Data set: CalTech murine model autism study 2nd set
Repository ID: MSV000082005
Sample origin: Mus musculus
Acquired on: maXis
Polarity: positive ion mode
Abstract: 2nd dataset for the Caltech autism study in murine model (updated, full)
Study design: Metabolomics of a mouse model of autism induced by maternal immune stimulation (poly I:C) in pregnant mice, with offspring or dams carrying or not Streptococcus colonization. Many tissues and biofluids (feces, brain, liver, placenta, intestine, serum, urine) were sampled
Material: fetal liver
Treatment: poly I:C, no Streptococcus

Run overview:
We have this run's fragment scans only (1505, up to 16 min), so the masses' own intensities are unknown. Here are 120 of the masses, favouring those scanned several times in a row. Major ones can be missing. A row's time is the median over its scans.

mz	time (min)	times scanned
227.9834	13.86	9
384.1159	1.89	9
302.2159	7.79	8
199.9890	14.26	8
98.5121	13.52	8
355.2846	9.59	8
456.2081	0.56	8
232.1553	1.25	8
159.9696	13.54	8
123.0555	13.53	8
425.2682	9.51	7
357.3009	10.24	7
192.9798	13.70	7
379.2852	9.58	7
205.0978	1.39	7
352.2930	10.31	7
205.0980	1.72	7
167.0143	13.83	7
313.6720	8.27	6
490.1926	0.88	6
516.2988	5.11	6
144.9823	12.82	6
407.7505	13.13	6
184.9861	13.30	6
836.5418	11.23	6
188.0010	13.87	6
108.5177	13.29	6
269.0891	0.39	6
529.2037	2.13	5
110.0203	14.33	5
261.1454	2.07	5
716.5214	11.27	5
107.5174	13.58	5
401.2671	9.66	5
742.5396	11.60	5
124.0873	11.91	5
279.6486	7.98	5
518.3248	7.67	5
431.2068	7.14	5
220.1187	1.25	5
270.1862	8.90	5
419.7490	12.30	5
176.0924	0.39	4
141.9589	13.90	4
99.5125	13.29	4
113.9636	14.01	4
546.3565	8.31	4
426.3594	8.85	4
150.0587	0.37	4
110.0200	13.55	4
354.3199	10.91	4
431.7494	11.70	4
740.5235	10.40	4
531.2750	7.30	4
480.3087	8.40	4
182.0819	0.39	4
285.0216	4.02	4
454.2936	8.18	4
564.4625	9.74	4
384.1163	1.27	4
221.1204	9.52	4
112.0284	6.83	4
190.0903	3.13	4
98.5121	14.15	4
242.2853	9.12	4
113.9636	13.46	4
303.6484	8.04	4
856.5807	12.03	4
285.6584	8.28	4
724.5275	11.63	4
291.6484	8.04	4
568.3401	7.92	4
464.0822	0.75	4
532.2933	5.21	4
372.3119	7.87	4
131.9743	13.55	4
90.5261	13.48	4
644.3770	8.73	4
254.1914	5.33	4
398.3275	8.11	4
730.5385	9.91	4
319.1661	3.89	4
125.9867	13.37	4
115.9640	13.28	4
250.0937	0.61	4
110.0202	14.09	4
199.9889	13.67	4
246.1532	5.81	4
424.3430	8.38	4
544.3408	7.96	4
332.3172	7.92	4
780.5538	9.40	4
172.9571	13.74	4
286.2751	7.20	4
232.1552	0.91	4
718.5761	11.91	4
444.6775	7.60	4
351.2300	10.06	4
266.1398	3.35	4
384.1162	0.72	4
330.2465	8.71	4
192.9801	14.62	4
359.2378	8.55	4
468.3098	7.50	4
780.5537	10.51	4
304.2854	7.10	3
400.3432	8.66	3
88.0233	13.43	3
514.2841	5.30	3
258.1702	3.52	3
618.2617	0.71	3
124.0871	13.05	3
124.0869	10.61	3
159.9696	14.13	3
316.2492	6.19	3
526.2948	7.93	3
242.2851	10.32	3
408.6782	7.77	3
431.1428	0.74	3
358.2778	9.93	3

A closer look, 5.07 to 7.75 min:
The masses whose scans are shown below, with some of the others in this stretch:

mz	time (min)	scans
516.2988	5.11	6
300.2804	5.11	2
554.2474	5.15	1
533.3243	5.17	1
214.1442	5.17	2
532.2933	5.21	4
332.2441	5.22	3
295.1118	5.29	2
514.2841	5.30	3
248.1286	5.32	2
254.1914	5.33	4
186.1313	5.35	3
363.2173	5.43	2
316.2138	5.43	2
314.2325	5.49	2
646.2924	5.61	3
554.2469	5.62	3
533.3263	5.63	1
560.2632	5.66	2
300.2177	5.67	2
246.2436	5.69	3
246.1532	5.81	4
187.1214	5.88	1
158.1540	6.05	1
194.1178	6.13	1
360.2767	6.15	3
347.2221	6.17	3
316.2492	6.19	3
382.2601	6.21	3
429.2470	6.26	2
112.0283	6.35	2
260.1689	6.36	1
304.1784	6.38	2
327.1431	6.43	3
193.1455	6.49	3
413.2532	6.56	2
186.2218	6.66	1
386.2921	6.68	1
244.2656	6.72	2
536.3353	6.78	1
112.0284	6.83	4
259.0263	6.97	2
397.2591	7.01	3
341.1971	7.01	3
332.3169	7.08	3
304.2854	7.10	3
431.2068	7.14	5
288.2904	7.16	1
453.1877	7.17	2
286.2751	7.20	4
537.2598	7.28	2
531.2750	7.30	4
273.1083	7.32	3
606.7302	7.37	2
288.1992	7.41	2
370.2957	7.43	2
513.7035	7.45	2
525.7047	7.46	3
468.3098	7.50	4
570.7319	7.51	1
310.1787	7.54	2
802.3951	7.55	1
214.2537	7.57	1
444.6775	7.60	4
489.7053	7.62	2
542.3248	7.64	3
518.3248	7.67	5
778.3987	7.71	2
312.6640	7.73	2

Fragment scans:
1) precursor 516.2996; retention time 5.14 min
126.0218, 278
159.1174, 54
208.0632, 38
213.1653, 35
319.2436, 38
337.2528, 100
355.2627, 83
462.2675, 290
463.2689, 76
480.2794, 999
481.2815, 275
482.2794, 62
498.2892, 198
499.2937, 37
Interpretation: Neutral formula C26H45NO7S ([M+H]+); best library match taurohyocholic acid, SMILES CC(CCC(=O)NCCS(=O)(=O)O)C1CCC2C3C(O)C(O)C4CC(O)CCC4(C)C3CCC12C. (Steroids and steroid derivatives).
Peak formulas, by exact mass:
- 126.0218: C2H8NO3S+
- 337.2528: C24H33O+
- 355.2627: C24H35O2+
- 462.2675: C26H40NO4S+ loss of 3 H2O
- 480.2794: C26H42NO5S+ loss of 2 H2O
- 498.2892: C26H44NO6S+ loss of H2O

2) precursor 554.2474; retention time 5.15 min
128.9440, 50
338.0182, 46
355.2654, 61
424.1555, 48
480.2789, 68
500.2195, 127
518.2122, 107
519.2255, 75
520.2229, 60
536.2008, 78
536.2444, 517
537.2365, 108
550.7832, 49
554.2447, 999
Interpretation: No annotation.

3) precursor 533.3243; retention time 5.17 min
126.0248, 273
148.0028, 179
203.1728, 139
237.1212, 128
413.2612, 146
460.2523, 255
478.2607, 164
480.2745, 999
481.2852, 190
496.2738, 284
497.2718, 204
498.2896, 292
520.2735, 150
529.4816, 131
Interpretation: Appears at about the same time as scan 1, and together they fit one molecule, C26H45NO7S, as [M+H]+ there and [M+NH4]+ here. The ion is then C26H49N2O7S+.
Ranked candidates for C26H45NO7S [M+NH4]+:
- taurohyocholic acid, CC(CCC(=O)NCCS(=O)(=O)O)C1CCC2C3C(O)C(O)C4CC(O)CCC4(C)C3CCC12C, p=7%
- CC(CCC(=O)NCCS(=O)(=O)O)C1CCC2C3(O)CCC4CC(O)CCC4(C)C3CC(O)C12C, p=4%
- other, p=89%
Peak formulas, by exact mass:
- 126.0248: C5H6N2S+•
- 413.2612: C25H37N2OS+
- 480.2745: C26H42NO5S+ loss of 2 H2O + NH3
- 481.2852: C26H43NO5S+•
- 498.2896: C26H44NO6S+ loss of H2O + NH3

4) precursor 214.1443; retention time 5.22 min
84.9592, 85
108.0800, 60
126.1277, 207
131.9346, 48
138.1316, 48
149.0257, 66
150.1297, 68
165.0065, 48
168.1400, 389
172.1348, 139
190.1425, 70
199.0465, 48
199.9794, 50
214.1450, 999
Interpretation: Likely formula C11H19NO3 ([M+H]+, ion C11H20NO3+).

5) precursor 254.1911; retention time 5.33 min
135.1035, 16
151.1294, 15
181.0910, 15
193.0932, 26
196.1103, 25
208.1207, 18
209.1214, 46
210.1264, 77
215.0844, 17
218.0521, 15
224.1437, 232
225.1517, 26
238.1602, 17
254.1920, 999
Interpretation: Ion formula C18H24N+; adduct and structure open. (p = 0.95).
Peak formulas, by exact mass:
- 210.1264: C15H16N+ loss of C3H8
- 224.1437: C16H18N+ loss of C2H6
- 225.1517: C16H19N+•
- 238.1602: C17H20N+ loss of CH4
- 254.1920: precursor

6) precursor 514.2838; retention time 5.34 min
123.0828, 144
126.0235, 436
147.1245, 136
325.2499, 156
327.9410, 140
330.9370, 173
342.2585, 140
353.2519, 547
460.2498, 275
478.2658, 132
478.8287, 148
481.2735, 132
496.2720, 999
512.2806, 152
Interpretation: Ion formula C26H44NO7S+; adduct and structure open. Much of the strong signal is not assigned to this ion.

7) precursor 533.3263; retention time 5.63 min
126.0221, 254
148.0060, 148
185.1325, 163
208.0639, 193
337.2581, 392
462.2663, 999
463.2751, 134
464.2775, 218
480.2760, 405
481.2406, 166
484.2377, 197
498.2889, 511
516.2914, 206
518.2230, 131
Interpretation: [M+NH4]+ of C26H45NO7S; probably Taurocholic acid, CC(CCC(=O)NCCS(=O)(=O)O)C1CCC2C3C(O)CC4CC(O)CCC4(C)C3CC(O)C12C or a near isomer. (p = 0.79). Likely class: Steroids and steroid derivatives.
Ranked candidates for C26H45NO7S [M+NH4]+:
- Taurocholic acid, CC(CCC(=O)NCCS(=O)(=O)O)C1CCC2C3C(O)CC4CC(O)CCC4(C)C3CC(O)C12C, p=30%
- CC(CCC(=O)NCCS(=O)(=O)O)C1CCC2C3(O)CCC4CC(O)CCC4(C)C3CC(O)C12C, p=9%
- CC(CCC(=O)NCCS(=O)(=O)O)C1CCC2C3C(O)CC4CC(O)CCC4(C)C3(O)CCC12C, p=5%
- CC1CC(O)CC2CC(O)C3C(CC(O)C4(C)C(C(C)CCC(=O)NCCS(=O)(=O)O)CCC34)C12, p=5%
- CC(CCC(=O)NCCS(=O)(=O)O)C1C(O)CC2C3C(O)CC4CC(O)CCC4(C)C3CCC21C, p=4%
- other, p=47%
Peak formulas, by exact mass:
- 126.0221: C2H8NO3S+
- 148.0060: C4H6NO3S+
- 185.1325: C14H17+
- 208.0639: C7H14NO4S+
- 462.2663: C26H40NO4S+
- 480.2760: C26H42NO5S+ loss of 2 H2O + NH3
- 498.2889: C26H44NO6S+ loss of H2O + NH3

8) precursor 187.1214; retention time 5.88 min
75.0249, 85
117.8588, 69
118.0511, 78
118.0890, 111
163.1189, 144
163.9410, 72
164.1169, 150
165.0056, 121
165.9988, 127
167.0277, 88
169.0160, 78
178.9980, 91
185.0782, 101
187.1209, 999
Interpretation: Best ion formula, uncertain: C10H16N2Na+. This ion alone may not settle the call.

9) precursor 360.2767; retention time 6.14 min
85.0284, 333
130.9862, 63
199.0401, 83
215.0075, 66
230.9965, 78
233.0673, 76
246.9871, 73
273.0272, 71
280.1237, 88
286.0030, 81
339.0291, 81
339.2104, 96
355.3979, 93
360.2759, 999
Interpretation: Best ion formula, uncertain: C19H38NO5+. A better scan would help confirm this.

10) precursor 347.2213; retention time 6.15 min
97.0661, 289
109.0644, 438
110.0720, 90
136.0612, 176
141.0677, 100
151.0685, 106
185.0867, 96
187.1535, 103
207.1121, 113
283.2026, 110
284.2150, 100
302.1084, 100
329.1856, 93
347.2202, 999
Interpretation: Likely formula C21H30O4 ([M+H]+, ion C21H31O4+).

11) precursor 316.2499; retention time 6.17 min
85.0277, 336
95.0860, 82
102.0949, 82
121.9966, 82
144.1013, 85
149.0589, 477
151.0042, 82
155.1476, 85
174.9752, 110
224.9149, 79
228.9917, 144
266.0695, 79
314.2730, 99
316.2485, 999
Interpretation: [M+H]+ of CAR 10:0, C17H33NO4 (rule-based lipid annotation).
Peak formulas, by exact mass:
- 85.0277: C4H5O2+
- 95.0860: C7H11+
- 144.1013: C7H14NO2+
- 149.0589: C9H9O2+
- 316.2485: precursor

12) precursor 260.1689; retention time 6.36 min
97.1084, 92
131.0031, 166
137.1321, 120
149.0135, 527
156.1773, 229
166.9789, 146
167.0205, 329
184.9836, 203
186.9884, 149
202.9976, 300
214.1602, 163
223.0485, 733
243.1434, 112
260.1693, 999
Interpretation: Neutral losses: NH3 to 243.1434. Low-mass fragments fit 137.1321 C10H17+.

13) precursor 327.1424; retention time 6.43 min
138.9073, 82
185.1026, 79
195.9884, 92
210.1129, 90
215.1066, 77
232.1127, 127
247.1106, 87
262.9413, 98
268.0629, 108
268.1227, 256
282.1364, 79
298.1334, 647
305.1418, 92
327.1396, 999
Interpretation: Best ion formula, uncertain: C14H24NaO7+. This ion alone may not settle the call. Much of the strong signal is not assigned to this ion.

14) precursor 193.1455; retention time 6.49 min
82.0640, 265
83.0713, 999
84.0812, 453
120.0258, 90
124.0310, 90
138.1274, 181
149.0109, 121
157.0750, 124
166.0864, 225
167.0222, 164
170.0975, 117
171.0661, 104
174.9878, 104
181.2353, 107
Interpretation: Low-mass fragments fit 138.1274 C9H16N+, 84.0812 C5H10N+. Possible markers: 84.0812 (lysine or pipecolate immonium).

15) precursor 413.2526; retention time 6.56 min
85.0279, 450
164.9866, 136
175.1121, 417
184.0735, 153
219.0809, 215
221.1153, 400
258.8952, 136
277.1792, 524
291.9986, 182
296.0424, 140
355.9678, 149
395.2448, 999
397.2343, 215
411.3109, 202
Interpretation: Low-mass fragments fit 85.0279 C4H5O2+.

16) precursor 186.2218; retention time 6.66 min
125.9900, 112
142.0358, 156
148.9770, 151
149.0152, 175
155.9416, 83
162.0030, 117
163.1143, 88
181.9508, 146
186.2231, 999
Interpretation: Best ion formula, uncertain: C12H28N+.

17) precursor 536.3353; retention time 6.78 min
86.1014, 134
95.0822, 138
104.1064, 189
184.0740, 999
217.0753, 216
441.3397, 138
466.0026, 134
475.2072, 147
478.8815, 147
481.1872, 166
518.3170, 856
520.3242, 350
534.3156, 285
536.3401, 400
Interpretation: Best ion formula, uncertain: C26H51NO8P+.

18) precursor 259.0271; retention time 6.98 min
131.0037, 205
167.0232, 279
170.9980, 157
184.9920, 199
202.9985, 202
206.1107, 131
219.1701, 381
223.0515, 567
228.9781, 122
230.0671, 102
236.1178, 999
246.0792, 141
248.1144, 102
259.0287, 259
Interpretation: Probably not a sample metabolite as such: iron adduct ion, FeC9H15O5+. A better scan would help confirm this. (p = 0.72)

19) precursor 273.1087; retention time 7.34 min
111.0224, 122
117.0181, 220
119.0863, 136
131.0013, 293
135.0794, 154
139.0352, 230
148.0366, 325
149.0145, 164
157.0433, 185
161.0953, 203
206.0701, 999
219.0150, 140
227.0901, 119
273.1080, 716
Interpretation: Low-mass fragments fit 119.0863 C9H11+.

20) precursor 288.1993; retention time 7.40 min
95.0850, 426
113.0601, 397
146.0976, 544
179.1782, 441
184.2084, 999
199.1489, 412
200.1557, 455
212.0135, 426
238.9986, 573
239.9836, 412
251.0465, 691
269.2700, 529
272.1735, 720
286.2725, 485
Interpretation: Low-mass fragments fit 95.0850 C7H11+.

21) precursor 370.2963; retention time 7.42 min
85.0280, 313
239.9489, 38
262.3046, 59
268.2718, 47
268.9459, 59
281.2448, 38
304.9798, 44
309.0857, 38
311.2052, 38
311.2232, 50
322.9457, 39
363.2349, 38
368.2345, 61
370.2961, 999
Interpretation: Best ion formula, uncertain: C21H40NO4+.

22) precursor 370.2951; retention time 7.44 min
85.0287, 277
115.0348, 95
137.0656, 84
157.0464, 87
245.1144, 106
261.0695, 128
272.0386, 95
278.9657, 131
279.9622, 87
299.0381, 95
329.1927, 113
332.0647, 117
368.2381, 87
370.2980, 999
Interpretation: Best ion formula, uncertain: C21H40NO4+.

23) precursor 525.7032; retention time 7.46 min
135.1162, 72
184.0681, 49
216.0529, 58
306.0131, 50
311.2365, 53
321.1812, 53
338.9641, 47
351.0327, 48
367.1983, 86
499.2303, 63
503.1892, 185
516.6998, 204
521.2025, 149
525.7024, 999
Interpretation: Low-mass fragments fit 135.1162 C10H15+.

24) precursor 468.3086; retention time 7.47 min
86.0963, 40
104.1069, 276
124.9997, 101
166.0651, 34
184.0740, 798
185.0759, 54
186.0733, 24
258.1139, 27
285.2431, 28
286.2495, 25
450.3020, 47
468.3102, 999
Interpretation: Lipid: LPC 14:0 (C22H46NO7P, [M+H]+).
Peak formulas, by exact mass:
- 86.0963: C5H12N+
- 104.1069: C5H14NO+
- 124.9997: C2H6O4P+
- 166.0651: C12H8N+
- 184.0740: C5H15NO4P+
- 468.3102: precursor

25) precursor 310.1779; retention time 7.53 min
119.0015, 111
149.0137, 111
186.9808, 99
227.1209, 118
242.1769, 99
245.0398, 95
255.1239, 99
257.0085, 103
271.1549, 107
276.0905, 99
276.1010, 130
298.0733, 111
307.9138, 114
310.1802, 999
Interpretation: Best ion formula, uncertain: C18H25NNaO2+. This ion alone may not settle the call.

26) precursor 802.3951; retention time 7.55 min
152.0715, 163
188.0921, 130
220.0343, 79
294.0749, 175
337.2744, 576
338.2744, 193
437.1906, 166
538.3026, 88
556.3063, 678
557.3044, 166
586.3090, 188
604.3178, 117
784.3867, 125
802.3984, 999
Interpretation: Neutral losses: H2O to 784.3867. Low-mass fragments fit 152.0715 C8H10NO2+.

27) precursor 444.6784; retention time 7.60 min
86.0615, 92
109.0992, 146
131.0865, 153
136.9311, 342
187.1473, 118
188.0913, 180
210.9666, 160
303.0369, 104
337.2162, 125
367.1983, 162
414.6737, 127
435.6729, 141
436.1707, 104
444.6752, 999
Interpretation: Low-mass fragments fit 131.0865 C10H11+.

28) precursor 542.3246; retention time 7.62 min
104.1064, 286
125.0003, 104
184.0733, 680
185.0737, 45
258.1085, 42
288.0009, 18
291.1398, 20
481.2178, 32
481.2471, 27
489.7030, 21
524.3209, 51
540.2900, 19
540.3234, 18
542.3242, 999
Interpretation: Lipid: LPC 20:5 (C28H48NO7P, [M+H]+). Double-bond position and branching are not determined.
Peak formulas, by exact mass:
- 104.1064: C5H14NO+
- 125.0003: C2H6O4P+
- 184.0733: C5H15NO4P+
- 258.1085: C8H21NO6P+
- 542.3242: precursor

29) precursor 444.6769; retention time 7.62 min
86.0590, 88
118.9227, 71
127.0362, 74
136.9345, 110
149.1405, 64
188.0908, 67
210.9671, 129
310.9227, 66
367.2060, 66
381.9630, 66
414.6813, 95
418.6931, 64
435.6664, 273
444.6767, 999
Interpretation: Low-mass fragments fit 149.1405 C5H17N4O+, 86.0590 C4H8NO+.

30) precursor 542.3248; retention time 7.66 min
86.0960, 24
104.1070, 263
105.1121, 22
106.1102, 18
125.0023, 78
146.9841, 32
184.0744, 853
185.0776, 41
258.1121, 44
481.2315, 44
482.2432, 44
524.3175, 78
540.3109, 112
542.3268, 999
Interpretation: Probably LPC 20:5, C28H48NO7P, as [M+H]+. (p = 0.80).
Peak formulas, by exact mass:
- 104.1070: C5H14NO+
- 258.1121: C15H16NO3+
- 542.3268: precursor

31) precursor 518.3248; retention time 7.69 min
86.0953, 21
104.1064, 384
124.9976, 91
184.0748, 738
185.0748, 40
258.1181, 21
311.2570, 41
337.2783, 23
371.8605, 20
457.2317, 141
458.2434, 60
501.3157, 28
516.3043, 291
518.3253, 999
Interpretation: Likely formula C26H48NO7P ([M+H]+, ion C26H49NO7P+). (p = 0.81). Likely class: Glycerophospholipids.
Peak formulas, by exact mass:
- 104.1064: C5H14NO+
- 184.0748: C12H10NO+
- 311.2570: C19H35O3+
- 518.3253: precursor

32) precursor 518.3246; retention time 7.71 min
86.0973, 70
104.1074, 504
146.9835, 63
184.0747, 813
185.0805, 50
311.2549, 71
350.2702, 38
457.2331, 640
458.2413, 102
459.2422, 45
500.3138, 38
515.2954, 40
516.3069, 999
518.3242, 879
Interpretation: Likely formula C26H48NO7P ([M+H]+, ion C26H49NO7P+).

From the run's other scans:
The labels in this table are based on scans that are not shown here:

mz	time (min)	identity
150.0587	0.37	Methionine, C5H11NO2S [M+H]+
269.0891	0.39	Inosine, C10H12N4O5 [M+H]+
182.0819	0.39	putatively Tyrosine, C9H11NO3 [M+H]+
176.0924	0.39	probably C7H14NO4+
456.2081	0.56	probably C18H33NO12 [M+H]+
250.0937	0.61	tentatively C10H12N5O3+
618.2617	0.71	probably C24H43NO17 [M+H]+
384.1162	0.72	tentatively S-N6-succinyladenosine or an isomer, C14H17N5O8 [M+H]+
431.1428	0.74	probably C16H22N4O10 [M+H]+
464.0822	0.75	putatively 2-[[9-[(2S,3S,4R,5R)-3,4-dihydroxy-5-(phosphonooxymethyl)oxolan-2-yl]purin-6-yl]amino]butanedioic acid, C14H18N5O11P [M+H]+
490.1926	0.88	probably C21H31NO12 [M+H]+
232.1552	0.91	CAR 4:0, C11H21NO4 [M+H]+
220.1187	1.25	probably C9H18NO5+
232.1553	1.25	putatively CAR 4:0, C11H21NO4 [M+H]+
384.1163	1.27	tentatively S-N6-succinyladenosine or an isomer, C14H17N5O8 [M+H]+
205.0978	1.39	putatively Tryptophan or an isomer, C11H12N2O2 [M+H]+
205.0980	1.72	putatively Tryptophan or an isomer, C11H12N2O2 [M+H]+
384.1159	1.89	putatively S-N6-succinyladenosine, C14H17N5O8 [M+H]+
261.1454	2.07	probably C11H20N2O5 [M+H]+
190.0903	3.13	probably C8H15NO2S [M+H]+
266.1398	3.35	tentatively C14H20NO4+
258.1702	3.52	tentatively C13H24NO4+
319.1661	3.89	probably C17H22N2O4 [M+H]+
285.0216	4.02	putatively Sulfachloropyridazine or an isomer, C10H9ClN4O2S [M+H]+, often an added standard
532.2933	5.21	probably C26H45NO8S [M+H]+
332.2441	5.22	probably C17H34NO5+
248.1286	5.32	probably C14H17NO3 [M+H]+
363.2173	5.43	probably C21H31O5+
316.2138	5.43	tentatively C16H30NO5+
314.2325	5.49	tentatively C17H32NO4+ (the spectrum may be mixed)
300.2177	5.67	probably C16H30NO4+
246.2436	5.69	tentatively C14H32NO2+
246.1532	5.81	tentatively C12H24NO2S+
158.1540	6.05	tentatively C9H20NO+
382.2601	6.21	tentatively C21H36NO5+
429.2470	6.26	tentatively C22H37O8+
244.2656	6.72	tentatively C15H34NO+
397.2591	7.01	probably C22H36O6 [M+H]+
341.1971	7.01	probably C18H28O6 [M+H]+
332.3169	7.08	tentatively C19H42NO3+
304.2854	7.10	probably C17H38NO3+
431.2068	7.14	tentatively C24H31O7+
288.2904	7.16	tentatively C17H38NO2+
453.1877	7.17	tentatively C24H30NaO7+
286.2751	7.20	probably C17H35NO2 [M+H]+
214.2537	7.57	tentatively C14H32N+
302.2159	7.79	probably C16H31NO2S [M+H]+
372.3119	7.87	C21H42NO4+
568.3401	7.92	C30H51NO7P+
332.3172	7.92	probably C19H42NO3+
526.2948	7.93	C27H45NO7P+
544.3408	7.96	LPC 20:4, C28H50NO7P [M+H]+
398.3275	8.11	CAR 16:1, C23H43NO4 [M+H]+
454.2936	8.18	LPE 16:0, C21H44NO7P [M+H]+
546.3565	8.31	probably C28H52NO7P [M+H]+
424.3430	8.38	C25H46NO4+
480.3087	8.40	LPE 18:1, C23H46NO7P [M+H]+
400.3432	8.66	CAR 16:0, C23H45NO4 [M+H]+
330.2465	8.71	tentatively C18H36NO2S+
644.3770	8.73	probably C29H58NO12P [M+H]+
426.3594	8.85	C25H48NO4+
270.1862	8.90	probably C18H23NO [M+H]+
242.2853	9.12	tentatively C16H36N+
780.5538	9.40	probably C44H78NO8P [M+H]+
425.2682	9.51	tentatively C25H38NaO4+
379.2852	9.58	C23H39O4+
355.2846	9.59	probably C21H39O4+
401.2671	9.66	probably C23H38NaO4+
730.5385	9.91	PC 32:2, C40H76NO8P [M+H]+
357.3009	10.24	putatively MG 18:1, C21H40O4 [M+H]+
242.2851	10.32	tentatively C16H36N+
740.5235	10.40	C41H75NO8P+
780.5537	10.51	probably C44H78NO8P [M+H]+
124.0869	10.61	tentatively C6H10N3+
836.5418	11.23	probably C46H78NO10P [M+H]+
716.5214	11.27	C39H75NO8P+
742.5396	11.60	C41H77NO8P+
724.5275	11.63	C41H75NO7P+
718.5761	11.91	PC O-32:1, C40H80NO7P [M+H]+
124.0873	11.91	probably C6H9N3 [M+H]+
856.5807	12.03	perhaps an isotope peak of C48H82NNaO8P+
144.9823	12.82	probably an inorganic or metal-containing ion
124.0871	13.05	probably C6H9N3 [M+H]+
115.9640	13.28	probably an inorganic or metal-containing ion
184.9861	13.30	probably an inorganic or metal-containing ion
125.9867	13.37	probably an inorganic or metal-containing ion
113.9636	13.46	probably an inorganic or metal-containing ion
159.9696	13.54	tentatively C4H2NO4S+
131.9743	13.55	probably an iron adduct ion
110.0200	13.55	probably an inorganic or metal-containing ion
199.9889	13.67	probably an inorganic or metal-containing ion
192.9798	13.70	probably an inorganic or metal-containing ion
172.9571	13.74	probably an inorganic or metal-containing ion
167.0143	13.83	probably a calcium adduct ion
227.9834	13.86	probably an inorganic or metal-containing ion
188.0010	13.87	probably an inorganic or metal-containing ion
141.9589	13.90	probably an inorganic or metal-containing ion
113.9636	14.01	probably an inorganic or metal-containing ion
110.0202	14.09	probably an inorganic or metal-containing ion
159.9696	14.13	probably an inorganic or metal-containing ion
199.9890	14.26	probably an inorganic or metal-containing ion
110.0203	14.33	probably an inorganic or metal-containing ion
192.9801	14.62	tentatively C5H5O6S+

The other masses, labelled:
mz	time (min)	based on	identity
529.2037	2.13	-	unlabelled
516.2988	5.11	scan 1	putatively taurohyocholic acid, C26H45NO7S [M+H]+
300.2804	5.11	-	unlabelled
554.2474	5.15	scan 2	unlabelled
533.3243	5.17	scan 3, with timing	probably [M+NH4]+ of the molecule that gives 516.2988 (putatively taurohyocholic acid)
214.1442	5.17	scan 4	probably C11H19NO3 [M+H]+
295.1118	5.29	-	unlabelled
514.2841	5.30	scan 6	probably C26H44NO7S+ (the spectrum may be mixed)
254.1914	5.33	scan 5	C18H24N+
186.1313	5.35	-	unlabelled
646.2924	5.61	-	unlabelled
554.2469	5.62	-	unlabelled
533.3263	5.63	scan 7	likely Taurocholic acid or an isomer, C26H45NO7S [M+NH4]+
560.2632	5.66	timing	probably [M+2Na-H]+ of the molecule that gives 533.3263 (likely Taurocholic acid or an isomer)
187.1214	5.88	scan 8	tentatively C10H16N2Na+
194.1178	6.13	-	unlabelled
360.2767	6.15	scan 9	tentatively C19H38NO5+
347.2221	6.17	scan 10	probably C21H30O4 [M+H]+
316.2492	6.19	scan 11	CAR 10:0, C17H33NO4 [M+H]+
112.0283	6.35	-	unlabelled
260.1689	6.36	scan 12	unlabelled
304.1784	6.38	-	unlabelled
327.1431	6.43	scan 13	tentatively C14H24NaO7+ (the spectrum may be mixed)
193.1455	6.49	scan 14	unlabelled
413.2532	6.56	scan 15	unlabelled
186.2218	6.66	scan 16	tentatively C12H28N+
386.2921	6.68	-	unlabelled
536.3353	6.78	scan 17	tentatively C26H51NO8P+
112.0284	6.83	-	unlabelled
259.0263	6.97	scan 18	probably an iron adduct ion
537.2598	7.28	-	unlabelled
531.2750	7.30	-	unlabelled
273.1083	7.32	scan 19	unlabelled
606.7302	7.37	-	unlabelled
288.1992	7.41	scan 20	unlabelled
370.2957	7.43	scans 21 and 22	tentatively C21H40NO4+
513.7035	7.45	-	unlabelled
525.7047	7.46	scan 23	unlabelled
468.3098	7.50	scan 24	LPC 14:0, C22H46NO7P [M+H]+
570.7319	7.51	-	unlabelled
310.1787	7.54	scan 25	tentatively C18H25NNaO2+
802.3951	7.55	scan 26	unlabelled
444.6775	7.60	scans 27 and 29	unlabelled
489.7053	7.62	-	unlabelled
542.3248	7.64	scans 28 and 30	LPC 20:5, C28H48NO7P [M+H]+
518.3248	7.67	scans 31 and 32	probably C26H48NO7P [M+H]+
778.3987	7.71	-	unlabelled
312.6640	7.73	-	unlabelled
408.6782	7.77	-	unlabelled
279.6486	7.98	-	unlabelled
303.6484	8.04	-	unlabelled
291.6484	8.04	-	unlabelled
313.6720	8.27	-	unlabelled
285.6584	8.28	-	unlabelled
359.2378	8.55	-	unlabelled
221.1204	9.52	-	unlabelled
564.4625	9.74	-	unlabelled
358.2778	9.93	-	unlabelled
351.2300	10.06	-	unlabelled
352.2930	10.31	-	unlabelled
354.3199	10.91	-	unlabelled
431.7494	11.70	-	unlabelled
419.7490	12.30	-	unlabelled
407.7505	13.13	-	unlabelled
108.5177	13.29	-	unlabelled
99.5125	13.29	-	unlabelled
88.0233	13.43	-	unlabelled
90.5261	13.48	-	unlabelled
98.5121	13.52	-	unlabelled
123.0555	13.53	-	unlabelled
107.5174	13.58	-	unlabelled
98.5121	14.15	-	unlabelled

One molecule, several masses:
- At 5.11 min, 2 masses probably come from one molecule, putatively taurohyocholic acid (C26H45NO7S): 516.2988 [M+H]+ and 533.3243 [M+NH4]+.
- At 5.63 min, 2 masses probably come from one molecule, likely Taurocholic acid or an isomer (C26H45NO7S): 533.3263 [M+NH4]+ and 560.2632 [M+2Na-H]+.